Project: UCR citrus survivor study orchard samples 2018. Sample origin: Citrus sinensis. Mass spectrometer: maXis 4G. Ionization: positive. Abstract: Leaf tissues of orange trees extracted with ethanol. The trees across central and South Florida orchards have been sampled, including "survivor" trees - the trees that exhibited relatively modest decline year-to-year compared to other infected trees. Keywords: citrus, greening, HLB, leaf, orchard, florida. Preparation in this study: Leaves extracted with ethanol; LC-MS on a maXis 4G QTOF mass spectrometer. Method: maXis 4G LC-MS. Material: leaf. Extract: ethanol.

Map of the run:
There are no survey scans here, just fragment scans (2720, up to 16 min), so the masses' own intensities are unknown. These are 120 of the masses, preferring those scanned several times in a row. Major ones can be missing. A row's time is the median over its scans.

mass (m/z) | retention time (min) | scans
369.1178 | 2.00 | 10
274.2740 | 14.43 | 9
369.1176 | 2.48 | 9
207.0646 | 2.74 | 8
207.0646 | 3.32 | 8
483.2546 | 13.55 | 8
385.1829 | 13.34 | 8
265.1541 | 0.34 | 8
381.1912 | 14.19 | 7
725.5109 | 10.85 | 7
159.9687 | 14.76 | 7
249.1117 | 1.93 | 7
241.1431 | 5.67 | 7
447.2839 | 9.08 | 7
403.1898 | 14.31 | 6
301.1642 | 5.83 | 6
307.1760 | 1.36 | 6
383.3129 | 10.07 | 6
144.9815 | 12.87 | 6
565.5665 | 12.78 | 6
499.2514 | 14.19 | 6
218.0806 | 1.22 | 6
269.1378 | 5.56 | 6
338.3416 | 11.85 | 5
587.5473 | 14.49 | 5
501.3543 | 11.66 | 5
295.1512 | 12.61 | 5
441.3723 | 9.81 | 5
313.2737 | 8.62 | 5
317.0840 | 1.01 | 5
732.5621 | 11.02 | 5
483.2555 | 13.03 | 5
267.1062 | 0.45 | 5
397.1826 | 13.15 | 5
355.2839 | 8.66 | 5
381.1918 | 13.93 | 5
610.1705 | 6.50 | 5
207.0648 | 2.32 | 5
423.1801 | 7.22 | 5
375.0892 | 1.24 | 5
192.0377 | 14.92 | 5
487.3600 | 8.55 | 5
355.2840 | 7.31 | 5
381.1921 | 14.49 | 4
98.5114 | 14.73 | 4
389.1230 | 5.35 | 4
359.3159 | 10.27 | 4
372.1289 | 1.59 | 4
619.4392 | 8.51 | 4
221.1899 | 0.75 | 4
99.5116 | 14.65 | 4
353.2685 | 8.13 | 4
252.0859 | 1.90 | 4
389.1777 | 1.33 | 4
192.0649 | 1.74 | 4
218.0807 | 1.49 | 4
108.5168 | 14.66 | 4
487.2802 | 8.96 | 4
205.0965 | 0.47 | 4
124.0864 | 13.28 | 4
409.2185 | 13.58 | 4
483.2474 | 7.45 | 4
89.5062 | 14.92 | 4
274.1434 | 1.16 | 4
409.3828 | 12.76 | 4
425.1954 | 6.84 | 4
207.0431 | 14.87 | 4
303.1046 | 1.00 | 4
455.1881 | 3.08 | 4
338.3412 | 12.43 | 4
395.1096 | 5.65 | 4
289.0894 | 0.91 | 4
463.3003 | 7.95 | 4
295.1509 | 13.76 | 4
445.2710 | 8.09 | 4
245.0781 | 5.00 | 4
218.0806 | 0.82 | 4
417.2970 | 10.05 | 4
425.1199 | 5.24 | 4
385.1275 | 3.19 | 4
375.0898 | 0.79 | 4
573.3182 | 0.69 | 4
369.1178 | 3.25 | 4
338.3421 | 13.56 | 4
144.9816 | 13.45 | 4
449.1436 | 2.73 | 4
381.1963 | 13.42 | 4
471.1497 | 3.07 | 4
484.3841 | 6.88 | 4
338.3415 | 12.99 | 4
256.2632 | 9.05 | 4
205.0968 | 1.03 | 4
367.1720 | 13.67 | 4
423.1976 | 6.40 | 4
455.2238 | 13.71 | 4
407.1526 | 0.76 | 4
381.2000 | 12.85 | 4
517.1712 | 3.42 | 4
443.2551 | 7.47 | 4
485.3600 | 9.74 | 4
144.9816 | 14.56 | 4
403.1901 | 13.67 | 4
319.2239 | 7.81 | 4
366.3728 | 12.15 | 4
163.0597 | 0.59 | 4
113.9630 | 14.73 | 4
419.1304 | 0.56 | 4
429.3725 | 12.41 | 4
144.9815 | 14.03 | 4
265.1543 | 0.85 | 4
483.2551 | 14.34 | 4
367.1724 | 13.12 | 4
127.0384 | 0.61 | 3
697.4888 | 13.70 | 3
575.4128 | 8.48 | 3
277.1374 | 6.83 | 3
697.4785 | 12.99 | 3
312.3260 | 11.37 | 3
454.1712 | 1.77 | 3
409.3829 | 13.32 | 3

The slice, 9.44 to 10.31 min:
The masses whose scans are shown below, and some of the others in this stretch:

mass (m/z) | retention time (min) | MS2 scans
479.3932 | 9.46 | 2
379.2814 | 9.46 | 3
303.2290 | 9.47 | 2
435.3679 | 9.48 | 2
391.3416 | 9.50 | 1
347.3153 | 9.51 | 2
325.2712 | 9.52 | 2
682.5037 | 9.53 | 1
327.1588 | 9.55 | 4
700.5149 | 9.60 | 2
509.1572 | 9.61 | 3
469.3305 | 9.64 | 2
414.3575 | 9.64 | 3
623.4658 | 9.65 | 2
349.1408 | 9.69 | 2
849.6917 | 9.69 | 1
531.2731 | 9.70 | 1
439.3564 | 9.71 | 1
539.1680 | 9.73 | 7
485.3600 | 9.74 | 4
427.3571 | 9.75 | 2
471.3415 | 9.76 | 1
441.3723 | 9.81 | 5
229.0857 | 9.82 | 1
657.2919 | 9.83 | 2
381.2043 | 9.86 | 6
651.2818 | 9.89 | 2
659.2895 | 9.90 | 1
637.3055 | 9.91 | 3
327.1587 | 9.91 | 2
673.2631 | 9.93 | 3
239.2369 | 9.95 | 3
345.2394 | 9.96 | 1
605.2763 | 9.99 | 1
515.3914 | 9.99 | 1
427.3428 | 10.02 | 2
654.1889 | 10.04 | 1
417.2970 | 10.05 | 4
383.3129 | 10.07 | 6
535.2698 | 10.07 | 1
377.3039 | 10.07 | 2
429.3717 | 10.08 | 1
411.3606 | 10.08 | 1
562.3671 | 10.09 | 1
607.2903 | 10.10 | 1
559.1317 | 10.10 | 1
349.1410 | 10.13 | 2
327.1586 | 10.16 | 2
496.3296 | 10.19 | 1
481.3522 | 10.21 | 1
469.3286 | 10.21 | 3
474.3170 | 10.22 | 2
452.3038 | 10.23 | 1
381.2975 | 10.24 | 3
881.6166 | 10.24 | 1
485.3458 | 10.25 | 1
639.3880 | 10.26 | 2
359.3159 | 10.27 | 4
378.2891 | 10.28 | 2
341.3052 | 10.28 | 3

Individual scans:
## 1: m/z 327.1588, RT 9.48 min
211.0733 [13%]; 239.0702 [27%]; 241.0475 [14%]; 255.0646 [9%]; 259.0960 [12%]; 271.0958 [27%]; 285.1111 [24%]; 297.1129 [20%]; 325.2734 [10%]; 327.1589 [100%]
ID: C20H23O4+; most likely C20H22O4 as [M+H]+. No structure assigned.
Structure candidates for C20H22O4 [M+H]+, most likely first:
29% Dentatin, C=CC(C)(C)c1c2c(c(OC)c3ccc(=O)oc13)C=CC(C)(C)O2
17% C=CC(C)(C)c1c(OC)c2c(c3ccc(=O)oc13)OC(C)(C)C=C2
54% not listed
Annotated peaks:
327.1589 = C20H23O4+ precursor
297.1129 = C18H17O4+ (loss of C2H6)
285.1111 = C17H17O4+ (loss of C3H6)
271.0958 = C16H15O4+ (loss of C4H8)
259.0960 = C15H15O4+ (loss of C5H8)
255.0646 = C15H11O4+ (loss of C5H12)
241.0475 = C14H9O4+ (loss of C6H14)
239.0702 = C15H11O3+ (loss of C5H12O)
211.0733 = C14H11O2+

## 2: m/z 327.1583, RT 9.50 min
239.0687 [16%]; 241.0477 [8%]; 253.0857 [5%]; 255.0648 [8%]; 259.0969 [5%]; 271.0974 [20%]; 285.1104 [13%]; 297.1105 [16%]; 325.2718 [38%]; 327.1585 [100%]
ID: Ion formula C20H23O4+; adduct and structure open.
Annotated peaks:
327.1585 = C20H23O4+ precursor
297.1105 = C18H17O4+ (loss of C2H6)
285.1104 = C17H17O4+ (loss of C3H6)
259.0969 = C15H15O4+ (loss of C5H8)
255.0648 = C15H11O4+ (loss of C5H12)
253.0857 = C16H13O3+ (loss of C4H10O)
241.0477 = C14H9O4+ (loss of C6H14)
239.0687 = C15H11O3+ (loss of C5H12O)

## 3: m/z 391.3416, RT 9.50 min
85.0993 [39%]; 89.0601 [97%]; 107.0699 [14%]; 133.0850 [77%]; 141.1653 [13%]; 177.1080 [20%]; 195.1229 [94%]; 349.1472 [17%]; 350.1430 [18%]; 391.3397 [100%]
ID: C22H47O5+; most likely C22H46O5 as [M+H]+. No structure assigned. Likely class: Organooxygen compounds.
Structure candidates for C22H46O5 [M+H]+, most likely first:
48% 2-[2-[2-(2-tetradecoxyethoxy)ethoxy]ethoxy]ethanol, CCCCCCCCCCCCCCOCCOCCOCCOCCO
52% not listed
Annotated peaks:
391.3397 = C22H47O5+ precursor
195.1229 = C8H19O5+
107.0699 = C4H11O3+

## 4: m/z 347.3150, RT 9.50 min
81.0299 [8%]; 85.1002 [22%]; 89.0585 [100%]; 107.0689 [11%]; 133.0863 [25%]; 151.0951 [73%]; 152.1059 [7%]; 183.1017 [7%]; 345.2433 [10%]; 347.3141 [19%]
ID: [M+H]+ of C20H42O4; a weak lead is 2-[2-(2-tetradecoxyethoxy)ethoxy]ethanol, CCCCCCCCCCCCCCOCCOCCOCCO or something close to it. Likely class: Organooxygen compounds.
Annotated peaks:
347.3141 = C20H43O4+ precursor
151.0951 = C6H15O4+
107.0689 = C4H11O3+
85.1002 = C6H13+

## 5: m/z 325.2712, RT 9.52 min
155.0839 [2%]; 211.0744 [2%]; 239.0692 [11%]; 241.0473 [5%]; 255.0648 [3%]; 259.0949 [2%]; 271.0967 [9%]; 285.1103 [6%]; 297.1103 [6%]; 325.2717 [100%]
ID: Ion formula probably C18H38NaO3+. Another ion of the same compound would help confirm this.

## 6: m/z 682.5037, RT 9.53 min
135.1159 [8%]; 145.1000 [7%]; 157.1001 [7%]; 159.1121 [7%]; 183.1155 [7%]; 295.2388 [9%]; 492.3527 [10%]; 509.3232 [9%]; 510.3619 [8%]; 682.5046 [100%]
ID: Ion formula probably C42H68NO6+. Another ion of the same compound would help confirm this.

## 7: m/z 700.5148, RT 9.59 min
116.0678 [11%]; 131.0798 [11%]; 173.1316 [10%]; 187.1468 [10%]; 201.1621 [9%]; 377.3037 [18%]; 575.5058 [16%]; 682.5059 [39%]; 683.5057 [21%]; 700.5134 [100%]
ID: Ion formula probably C42H70NO7+.
Annotated peaks:
700.5134 = C42H70NO7+ precursor
683.5057 = C42H69NO6+•
682.5059 = C42H68NO6+ (loss of H2O)
575.5058 = C40H65NO+•
377.3037 = C24H41O3+
201.1621 = C15H21+
187.1468 = C14H19+
173.1316 = C13H17+

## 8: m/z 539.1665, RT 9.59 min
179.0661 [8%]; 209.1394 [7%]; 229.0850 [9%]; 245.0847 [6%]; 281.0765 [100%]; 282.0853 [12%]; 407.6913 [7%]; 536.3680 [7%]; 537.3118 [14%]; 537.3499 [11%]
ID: Ion formula probably C30H28NaO8+.
Annotated peaks:
282.0853 = C15H15NaO4+•
281.0765 = C15H14NaO4+
229.0850 = C14H13O3+
179.0661 = C8H12NaO3+

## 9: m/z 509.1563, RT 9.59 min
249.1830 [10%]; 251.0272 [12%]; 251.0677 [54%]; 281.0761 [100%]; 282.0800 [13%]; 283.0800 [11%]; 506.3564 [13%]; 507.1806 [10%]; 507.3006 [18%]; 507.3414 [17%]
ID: Ion formula probably C29H26NaO7+. Another ion of the same compound would help confirm this.
Annotated peaks:
281.0761 = C15H14NaO4+

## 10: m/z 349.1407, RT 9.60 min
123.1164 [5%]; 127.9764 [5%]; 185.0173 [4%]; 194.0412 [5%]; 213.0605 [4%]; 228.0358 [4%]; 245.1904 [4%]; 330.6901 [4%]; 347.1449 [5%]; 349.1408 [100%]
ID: Ion formula probably C20H22NaO4+. This scan alone may not settle the call.

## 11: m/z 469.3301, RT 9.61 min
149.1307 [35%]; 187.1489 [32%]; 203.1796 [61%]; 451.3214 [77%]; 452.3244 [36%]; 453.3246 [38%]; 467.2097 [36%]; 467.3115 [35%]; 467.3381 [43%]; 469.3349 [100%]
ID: No annotation.

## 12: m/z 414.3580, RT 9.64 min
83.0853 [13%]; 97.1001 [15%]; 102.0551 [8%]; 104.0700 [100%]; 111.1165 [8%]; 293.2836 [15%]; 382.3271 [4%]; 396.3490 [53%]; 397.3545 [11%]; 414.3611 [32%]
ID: Ion formula C24H48NO4+; adduct and structure open. Likely class: Carboxylic acids and derivatives.
Annotated peaks:
382.3271 = C23H44NO3+ (loss of CH4O)
293.2836 = C20H37O+
111.1165 = C8H15+
104.0700 = C4H10NO2+
102.0551 = C4H8NO2+
97.1001 = C7H13+
83.0853 = C6H11+

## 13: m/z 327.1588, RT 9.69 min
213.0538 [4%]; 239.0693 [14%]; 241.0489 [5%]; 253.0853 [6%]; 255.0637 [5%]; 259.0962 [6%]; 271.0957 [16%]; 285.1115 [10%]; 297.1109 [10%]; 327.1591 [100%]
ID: C20H23O4+; most likely C20H22O4 as [M+H]+. No structure assigned.
Structure candidates for C20H22O4 [M+H]+, most likely first:
29% Dentatin, C=CC(C)(C)c1c2c(c(OC)c3ccc(=O)oc13)C=CC(C)(C)O2
17% C=CC(C)(C)c1c(OC)c2c(c3ccc(=O)oc13)OC(C)(C)C=C2
54% not listed
Annotated peaks:
327.1591 = C20H23O4+ precursor
297.1109 = C18H17O4+ (loss of C2H6)
285.1115 = C17H17O4+ (loss of C3H6)
271.0957 = C16H15O4+ (loss of C4H8)
259.0962 = C15H15O4+ (loss of C5H8)
255.0637 = C15H11O4+ (loss of C5H12)
253.0853 = C16H13O3+ (loss of C4H10O)
241.0489 = C14H9O4+ (loss of C6H14)
239.0693 = C15H11O3+ (loss of C5H12O)
213.0538 = C13H9O3+

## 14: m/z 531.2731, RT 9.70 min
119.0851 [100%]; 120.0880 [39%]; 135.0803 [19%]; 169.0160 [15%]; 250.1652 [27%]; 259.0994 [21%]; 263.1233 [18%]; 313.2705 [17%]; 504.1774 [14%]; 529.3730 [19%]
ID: Ion formula probably C29H35F4N4O+. This scan alone may not settle the call.
Annotated peaks:
259.0994 = C13H12FN4O+
135.0803 = C9H11O+

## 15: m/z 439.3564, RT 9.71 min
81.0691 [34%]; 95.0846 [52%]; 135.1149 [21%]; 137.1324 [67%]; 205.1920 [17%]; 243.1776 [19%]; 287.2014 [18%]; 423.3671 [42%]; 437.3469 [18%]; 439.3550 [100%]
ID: Ion formula C30H47O2+; adduct and structure open.

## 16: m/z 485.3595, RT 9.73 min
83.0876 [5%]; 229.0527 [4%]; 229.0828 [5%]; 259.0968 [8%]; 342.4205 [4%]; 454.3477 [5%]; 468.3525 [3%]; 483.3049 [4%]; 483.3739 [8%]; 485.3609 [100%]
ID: Ion formula probably C31H49O4+. This scan alone may not settle the call.

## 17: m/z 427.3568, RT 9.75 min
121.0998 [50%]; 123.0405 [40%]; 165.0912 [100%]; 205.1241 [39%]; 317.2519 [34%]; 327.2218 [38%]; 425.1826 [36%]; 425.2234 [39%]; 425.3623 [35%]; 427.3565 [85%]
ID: Ion formula C29H47O2+; adduct and structure open. Much of the strong signal is not assigned to this ion.

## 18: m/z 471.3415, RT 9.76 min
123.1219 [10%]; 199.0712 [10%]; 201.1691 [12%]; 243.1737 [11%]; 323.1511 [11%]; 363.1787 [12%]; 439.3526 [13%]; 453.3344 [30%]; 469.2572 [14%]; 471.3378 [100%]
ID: No annotation.

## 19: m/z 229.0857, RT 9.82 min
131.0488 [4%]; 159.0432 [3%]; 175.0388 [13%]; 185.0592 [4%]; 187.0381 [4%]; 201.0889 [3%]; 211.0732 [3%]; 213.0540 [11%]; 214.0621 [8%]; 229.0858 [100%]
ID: C14H13O3+; most likely C14H12O3 as [M+H]+. No structure assigned.
Structure candidates for C14H12O3 [M+H]+, most likely first:
19% Seselin, CC1(C)C=Cc2c(ccc3ccc(=O)oc23)O1
11% Xanthyletin, CC1(C)C=Cc2cc3ccc(=O)oc3cc2O1
70% not listed
Annotated peaks:
229.0858 = C14H13O3+ precursor
214.0621 = C13H10O3+•
213.0540 = C13H9O3+ (loss of CH4)
211.0732 = C14H11O2+ (loss of H2O)
201.0889 = C13H13O2+ (loss of CO)
187.0381 = C11H7O3+ (loss of C3H6)
185.0592 = C12H9O2+ (loss of C2H4O)
175.0388 = C10H7O3+ (loss of C4H6)
159.0432 = C10H7O2+ (loss of C4H6O)
131.0488 = C9H7O+ (loss of C5H6O2)

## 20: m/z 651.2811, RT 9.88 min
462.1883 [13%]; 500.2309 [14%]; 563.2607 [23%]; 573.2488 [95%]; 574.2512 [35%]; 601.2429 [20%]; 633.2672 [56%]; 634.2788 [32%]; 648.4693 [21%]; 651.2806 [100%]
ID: Ion formula probably C37H39N4O7+.
Annotated peaks:
651.2806 = C37H39N4O7+ precursor
634.2788 = C37H38N4O6+•
633.2672 = C37H37N4O6+ (loss of H2O)
601.2429 = C36H33N4O5+
573.2488 = C35H33N4O4+ (loss of C2H6O3)
563.2607 = C34H35N4O4+ (loss of C3H4O3)
500.2309 = C33H30N3O2+
462.1883 = C27H28NO6+

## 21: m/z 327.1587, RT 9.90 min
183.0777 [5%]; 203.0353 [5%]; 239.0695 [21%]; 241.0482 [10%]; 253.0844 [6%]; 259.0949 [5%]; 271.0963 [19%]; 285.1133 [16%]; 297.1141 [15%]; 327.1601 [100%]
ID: C20H23O4+; most likely C20H22O4 as [M+H]+. No structure assigned.
Structure candidates for C20H22O4 [M+H]+, most likely first:
29% Dentatin, C=CC(C)(C)c1c2c(c(OC)c3ccc(=O)oc13)C=CC(C)(C)O2
17% C=CC(C)(C)c1c(OC)c2c(c3ccc(=O)oc13)OC(C)(C)C=C2
54% not listed
Annotated peaks:
327.1601 = C20H23O4+ precursor
271.0963 = C16H15O4+ (loss of C4H8)
259.0949 = C15H15O4+ (loss of C5H8)
253.0844 = C16H13O3+ (loss of C4H10O)
241.0482 = C14H9O4+ (loss of C6H14)
239.0695 = C15H11O3+ (loss of C5H12O)

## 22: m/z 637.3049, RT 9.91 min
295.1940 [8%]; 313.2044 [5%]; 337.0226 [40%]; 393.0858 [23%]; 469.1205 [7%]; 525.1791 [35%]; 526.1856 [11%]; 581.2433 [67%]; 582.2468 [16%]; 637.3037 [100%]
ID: Ion formula probably C33H51O8P2+.
Structure candidates for C33H50O8P2 [M+H]+, most likely first:
47% CC(C)(C)c1ccc(OP2(=O)OCC3(CO2)COP(=O)(Oc2ccc(C(C)(C)C)cc2C(C)(C)C)OC3)c(C(C)(C)C)c1
53% not listed
Annotated peaks:
637.3037 = C33H51O8P2+ precursor
581.2433 = C29H43O8P2+ (loss of C4H8)
526.1856 = C25H36O8P2+•
525.1791 = C25H35O8P2+
393.0858 = C15H23O8P2+

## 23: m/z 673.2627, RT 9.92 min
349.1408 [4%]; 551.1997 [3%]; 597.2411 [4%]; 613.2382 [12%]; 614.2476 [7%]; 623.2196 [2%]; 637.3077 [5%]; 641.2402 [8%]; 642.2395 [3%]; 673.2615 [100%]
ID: Ion formula probably C36H42NaO11+. This scan alone may not settle the call.
Annotated peaks:
673.2615 = C36H42NaO11+ precursor
642.2395 = C35H39NaO10+•
613.2382 = C34H38NaO9+ (loss of C2H4O2)
597.2411 = C34H38NaO8+ (loss of C2H4O3)
551.1997 = C32H32NaO7+

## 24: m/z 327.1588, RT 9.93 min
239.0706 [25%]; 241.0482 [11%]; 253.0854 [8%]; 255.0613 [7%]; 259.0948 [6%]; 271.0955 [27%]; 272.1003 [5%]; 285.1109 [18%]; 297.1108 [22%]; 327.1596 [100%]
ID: C20H23O4+; most likely C20H22O4 as [M+H]+. No structure assigned.
Structure candidates for C20H22O4 [M+H]+, most likely first:
29% Dentatin, C=CC(C)(C)c1c2c(c(OC)c3ccc(=O)oc13)C=CC(C)(C)O2
17% C=CC(C)(C)c1c(OC)c2c(c3ccc(=O)oc13)OC(C)(C)C=C2
54% not listed
Annotated peaks:
327.1596 = C20H23O4+ precursor
297.1108 = C18H17O4+ (loss of C2H6)
285.1109 = C17H17O4+ (loss of C3H6)
271.0955 = C16H15O4+ (loss of C4H8)
259.0948 = C15H15O4+ (loss of C5H8)
253.0854 = C16H13O3+ (loss of C4H10O)
241.0482 = C14H9O4+ (loss of C6H14)
239.0706 = C15H11O3+ (loss of C5H12O)

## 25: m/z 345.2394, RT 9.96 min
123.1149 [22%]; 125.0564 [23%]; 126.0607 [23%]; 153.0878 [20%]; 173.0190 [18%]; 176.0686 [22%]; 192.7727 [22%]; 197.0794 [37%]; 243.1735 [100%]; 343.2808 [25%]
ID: Ion formula C20H34NaO3+; adduct and structure open. This scan alone may not settle the call. Much of the strong signal is not assigned to this ion.

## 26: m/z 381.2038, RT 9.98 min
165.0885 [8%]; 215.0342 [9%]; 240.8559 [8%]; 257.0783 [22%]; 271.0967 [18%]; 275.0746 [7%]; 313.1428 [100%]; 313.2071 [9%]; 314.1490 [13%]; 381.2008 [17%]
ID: C24H29O4+; most likely C24H28O4 as [M+H]+. No structure assigned. This scan alone may not settle the call.
Annotated peaks:
381.2008 = C24H29O4+ precursor
313.1428 = C19H21O4+ (loss of C5H8)
271.0967 = C16H15O4+
257.0783 = C15H13O4+
215.0342 = C12H7O4+

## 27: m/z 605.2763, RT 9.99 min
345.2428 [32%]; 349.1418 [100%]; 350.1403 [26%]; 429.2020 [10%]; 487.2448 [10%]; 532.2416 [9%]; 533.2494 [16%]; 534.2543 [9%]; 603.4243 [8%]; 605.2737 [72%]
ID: Unknown.

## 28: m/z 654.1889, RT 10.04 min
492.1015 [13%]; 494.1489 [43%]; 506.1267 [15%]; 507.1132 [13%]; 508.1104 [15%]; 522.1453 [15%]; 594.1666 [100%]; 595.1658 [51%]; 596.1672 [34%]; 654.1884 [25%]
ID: Precursor loses C2H4O2 to 594.1666, C5H8O4 to 522.1453.

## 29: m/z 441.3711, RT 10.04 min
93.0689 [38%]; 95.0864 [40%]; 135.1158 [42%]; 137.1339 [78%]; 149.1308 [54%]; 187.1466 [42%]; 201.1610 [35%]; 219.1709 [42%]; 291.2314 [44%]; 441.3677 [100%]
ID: Ion formula C30H49O2+; adduct and structure open.

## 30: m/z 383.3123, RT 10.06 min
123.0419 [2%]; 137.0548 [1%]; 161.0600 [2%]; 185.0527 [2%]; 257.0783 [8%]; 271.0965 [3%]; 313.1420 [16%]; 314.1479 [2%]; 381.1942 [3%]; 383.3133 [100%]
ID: Unknown.

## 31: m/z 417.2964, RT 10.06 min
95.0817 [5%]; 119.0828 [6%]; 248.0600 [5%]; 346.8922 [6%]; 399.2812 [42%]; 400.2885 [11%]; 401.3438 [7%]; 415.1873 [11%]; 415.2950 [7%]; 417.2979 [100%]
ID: Ion formula probably C24H42NaO4+. This scan alone may not settle the call.

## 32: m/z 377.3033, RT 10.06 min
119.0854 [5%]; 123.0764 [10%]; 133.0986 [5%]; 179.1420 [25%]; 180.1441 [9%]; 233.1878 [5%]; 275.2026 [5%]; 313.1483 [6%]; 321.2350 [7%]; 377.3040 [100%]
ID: Ion formula probably C24H41O3+.

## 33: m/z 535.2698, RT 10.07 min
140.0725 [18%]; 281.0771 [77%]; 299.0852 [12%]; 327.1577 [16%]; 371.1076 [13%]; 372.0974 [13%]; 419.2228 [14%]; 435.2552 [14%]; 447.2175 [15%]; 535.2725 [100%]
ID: Ion formula probably C30H36FN4O4+.
Structure candidates for C30H35FN4O4 [M+H]+, most likely first:
38% CC(C)(C)OC(=O)N1CCC2(CC1)CCN(C(=O)c1cc(Cc3n[nH]c(=O)c4ccccc34)ccc1F)CC2
62% not listed
Annotated peaks:
535.2725 = C30H36FN4O4+ precursor
299.0852 = C21H12FO+
281.0771 = C15H11N3O3+•

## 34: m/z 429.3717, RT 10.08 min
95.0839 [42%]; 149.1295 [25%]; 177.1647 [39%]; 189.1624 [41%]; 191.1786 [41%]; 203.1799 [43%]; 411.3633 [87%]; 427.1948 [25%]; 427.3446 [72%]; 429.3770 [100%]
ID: Unknown.

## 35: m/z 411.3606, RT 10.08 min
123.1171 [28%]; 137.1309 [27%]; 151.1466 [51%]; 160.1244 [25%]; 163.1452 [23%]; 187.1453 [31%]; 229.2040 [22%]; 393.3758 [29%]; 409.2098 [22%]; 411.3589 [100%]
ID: Ion formula probably C29H47O+. This scan alone may not settle the call. Much of the strong signal is not assigned to this ion.

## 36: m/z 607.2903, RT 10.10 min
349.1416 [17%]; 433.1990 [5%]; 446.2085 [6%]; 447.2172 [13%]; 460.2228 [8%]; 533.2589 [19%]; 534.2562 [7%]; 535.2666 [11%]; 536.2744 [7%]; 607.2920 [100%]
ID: C36H39N4O5+; most likely C36H38N4O5 as [M+H]+. No structure assigned. Likely class: Tetrapyrroles and derivatives.
Annotated peaks:
607.2920 = C36H39N4O5+ precursor
536.2744 = C35H38NO4+ (loss of CHN3O)
535.2666 = C33H35N4O3+ (loss of C3H4O2)

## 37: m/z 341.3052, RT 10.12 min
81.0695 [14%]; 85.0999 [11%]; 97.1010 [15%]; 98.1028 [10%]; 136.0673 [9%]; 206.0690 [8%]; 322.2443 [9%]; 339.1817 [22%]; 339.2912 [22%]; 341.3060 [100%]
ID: Ion formula probably C21H41O3+. This scan alone may not settle the call.

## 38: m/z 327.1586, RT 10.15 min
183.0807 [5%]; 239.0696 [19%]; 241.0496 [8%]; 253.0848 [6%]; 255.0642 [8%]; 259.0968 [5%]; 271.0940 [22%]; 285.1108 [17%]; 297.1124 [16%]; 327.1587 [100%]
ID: C20H23O4+; most likely C20H22O4 as [M+H]+. No structure assigned.
Structure candidates for C20H22O4 [M+H]+, most likely first:
29% Dentatin, C=CC(C)(C)c1c2c(c(OC)c3ccc(=O)oc13)C=CC(C)(C)O2
17% C=CC(C)(C)c1c(OC)c2c(c3ccc(=O)oc13)OC(C)(C)C=C2
54% not listed
Annotated peaks:
327.1587 = C20H23O4+ precursor
297.1124 = C18H17O4+ (loss of C2H6)
285.1108 = C17H17O4+ (loss of C3H6)
271.0940 = C16H15O4+ (loss of C4H8)
259.0968 = C15H15O4+ (loss of C5H8)
255.0642 = C15H11O4+ (loss of C5H12)
253.0848 = C16H13O3+ (loss of C4H10O)
241.0496 = C14H9O4+ (loss of C6H14)
239.0696 = C15H11O3+ (loss of C5H12O)
183.0807 = C13H11O+

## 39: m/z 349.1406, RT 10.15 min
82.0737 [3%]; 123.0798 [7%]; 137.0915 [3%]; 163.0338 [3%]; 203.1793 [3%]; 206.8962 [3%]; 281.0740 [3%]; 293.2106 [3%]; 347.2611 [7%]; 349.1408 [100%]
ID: Ion formula probably C20H22NaO4+.

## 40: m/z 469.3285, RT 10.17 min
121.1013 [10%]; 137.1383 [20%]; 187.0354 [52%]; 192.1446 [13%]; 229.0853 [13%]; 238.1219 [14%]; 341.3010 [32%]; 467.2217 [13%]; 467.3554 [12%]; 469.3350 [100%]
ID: Small ions: 121.1013 C9H13+.

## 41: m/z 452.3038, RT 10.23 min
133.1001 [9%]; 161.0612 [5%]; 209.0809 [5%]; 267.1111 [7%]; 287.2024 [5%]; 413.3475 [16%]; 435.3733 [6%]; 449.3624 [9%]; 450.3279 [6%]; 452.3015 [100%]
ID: Small ions: 133.1001 C10H13+.

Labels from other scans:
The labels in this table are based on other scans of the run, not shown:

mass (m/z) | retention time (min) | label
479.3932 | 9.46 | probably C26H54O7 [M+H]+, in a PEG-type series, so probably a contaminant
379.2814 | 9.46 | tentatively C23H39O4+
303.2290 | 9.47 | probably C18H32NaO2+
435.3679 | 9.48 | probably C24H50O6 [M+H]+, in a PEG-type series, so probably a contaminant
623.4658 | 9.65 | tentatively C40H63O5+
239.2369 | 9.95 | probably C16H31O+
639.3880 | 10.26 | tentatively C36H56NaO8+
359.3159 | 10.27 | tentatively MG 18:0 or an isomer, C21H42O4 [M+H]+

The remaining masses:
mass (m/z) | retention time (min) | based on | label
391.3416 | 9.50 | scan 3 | probably C22H46O5 [M+H]+, in a PEG-type series, so probably a contaminant
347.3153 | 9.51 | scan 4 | tentatively 2-[2-(2-tetradecoxyethoxy)ethoxy]ethanol or an isomer, C20H42O4 [M+H]+, usually a lab contaminant
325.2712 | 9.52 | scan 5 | tentatively C18H38NaO3+
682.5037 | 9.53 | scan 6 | tentatively C42H68NO6+
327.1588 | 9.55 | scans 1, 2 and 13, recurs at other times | probably C20H22O4 [M+H]+ (perhaps background, or a peak's tail)
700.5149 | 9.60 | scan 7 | tentatively C42H70NO7+
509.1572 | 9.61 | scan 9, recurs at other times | tentatively C29H26NaO7+ (perhaps background, or a peak's tail)
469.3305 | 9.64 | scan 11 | unassigned
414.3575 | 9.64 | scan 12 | C24H48NO4+
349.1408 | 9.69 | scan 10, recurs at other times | tentatively C20H22NaO4+ (perhaps background, or a peak's tail)
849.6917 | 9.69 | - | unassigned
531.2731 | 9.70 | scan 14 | tentatively C29H35F4N4O+
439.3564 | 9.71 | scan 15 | probably C30H47O2+
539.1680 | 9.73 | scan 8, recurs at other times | tentatively C30H28NaO8+ (perhaps background, or a peak's tail)
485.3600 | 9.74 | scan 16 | tentatively C31H49O4+
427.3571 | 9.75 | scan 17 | probably C29H47O2+ (the spectrum may be mixed)
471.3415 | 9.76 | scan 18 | unassigned
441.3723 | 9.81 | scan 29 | probably C30H49O2+
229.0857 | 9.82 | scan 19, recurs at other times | probably C14H12O3 [M+H]+ (perhaps background, or a peak's tail)
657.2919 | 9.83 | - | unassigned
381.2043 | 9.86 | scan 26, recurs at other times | probably C24H28O4 [M+H]+ (perhaps background, or a peak's tail)
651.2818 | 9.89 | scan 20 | tentatively C37H39N4O7+
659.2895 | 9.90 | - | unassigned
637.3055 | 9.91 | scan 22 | tentatively C33H51O8P2+
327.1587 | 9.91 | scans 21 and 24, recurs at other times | probably C20H22O4 [M+H]+ (perhaps background, or a peak's tail)
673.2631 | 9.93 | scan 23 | tentatively C36H42NaO11+
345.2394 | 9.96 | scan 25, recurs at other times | probably C20H34NaO3+ (the spectrum may be mixed) (perhaps background, or a peak's tail)
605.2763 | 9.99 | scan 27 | unassigned
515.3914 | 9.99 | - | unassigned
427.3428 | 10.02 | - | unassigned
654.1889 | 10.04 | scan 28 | unassigned
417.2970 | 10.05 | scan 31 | tentatively C24H42NaO4+
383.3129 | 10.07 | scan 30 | unassigned
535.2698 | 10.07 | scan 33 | tentatively C30H36FN4O4+
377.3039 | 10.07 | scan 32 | tentatively C24H41O3+
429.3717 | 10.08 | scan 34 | unassigned
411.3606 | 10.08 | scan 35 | tentatively C29H47O+ (the spectrum may be mixed)
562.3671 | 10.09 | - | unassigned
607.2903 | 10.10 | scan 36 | probably C36H38N4O5 [M+H]+
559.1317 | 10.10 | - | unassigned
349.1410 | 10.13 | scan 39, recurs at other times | tentatively C20H22NaO4+ (perhaps background, or a peak's tail)
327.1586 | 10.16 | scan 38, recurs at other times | probably C20H22O4 [M+H]+ (perhaps background, or a peak's tail)
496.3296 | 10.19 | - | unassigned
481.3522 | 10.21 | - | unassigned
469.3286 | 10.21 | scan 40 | unassigned
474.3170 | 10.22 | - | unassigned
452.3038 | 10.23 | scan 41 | unassigned
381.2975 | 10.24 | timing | probably [M+Na]+ of the molecule that gives 359.3159 (tentatively MG 18:0 or an isomer)
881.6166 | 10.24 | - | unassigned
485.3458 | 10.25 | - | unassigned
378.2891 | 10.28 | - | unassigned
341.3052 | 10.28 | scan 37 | tentatively C21H41O3+

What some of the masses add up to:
- At 10.27 min, 2 masses probably come from one molecule, tentatively MG 18:0 or an isomer (C21H42O4): 359.3159 [M+H]+ and 381.2975 [M+Na]+.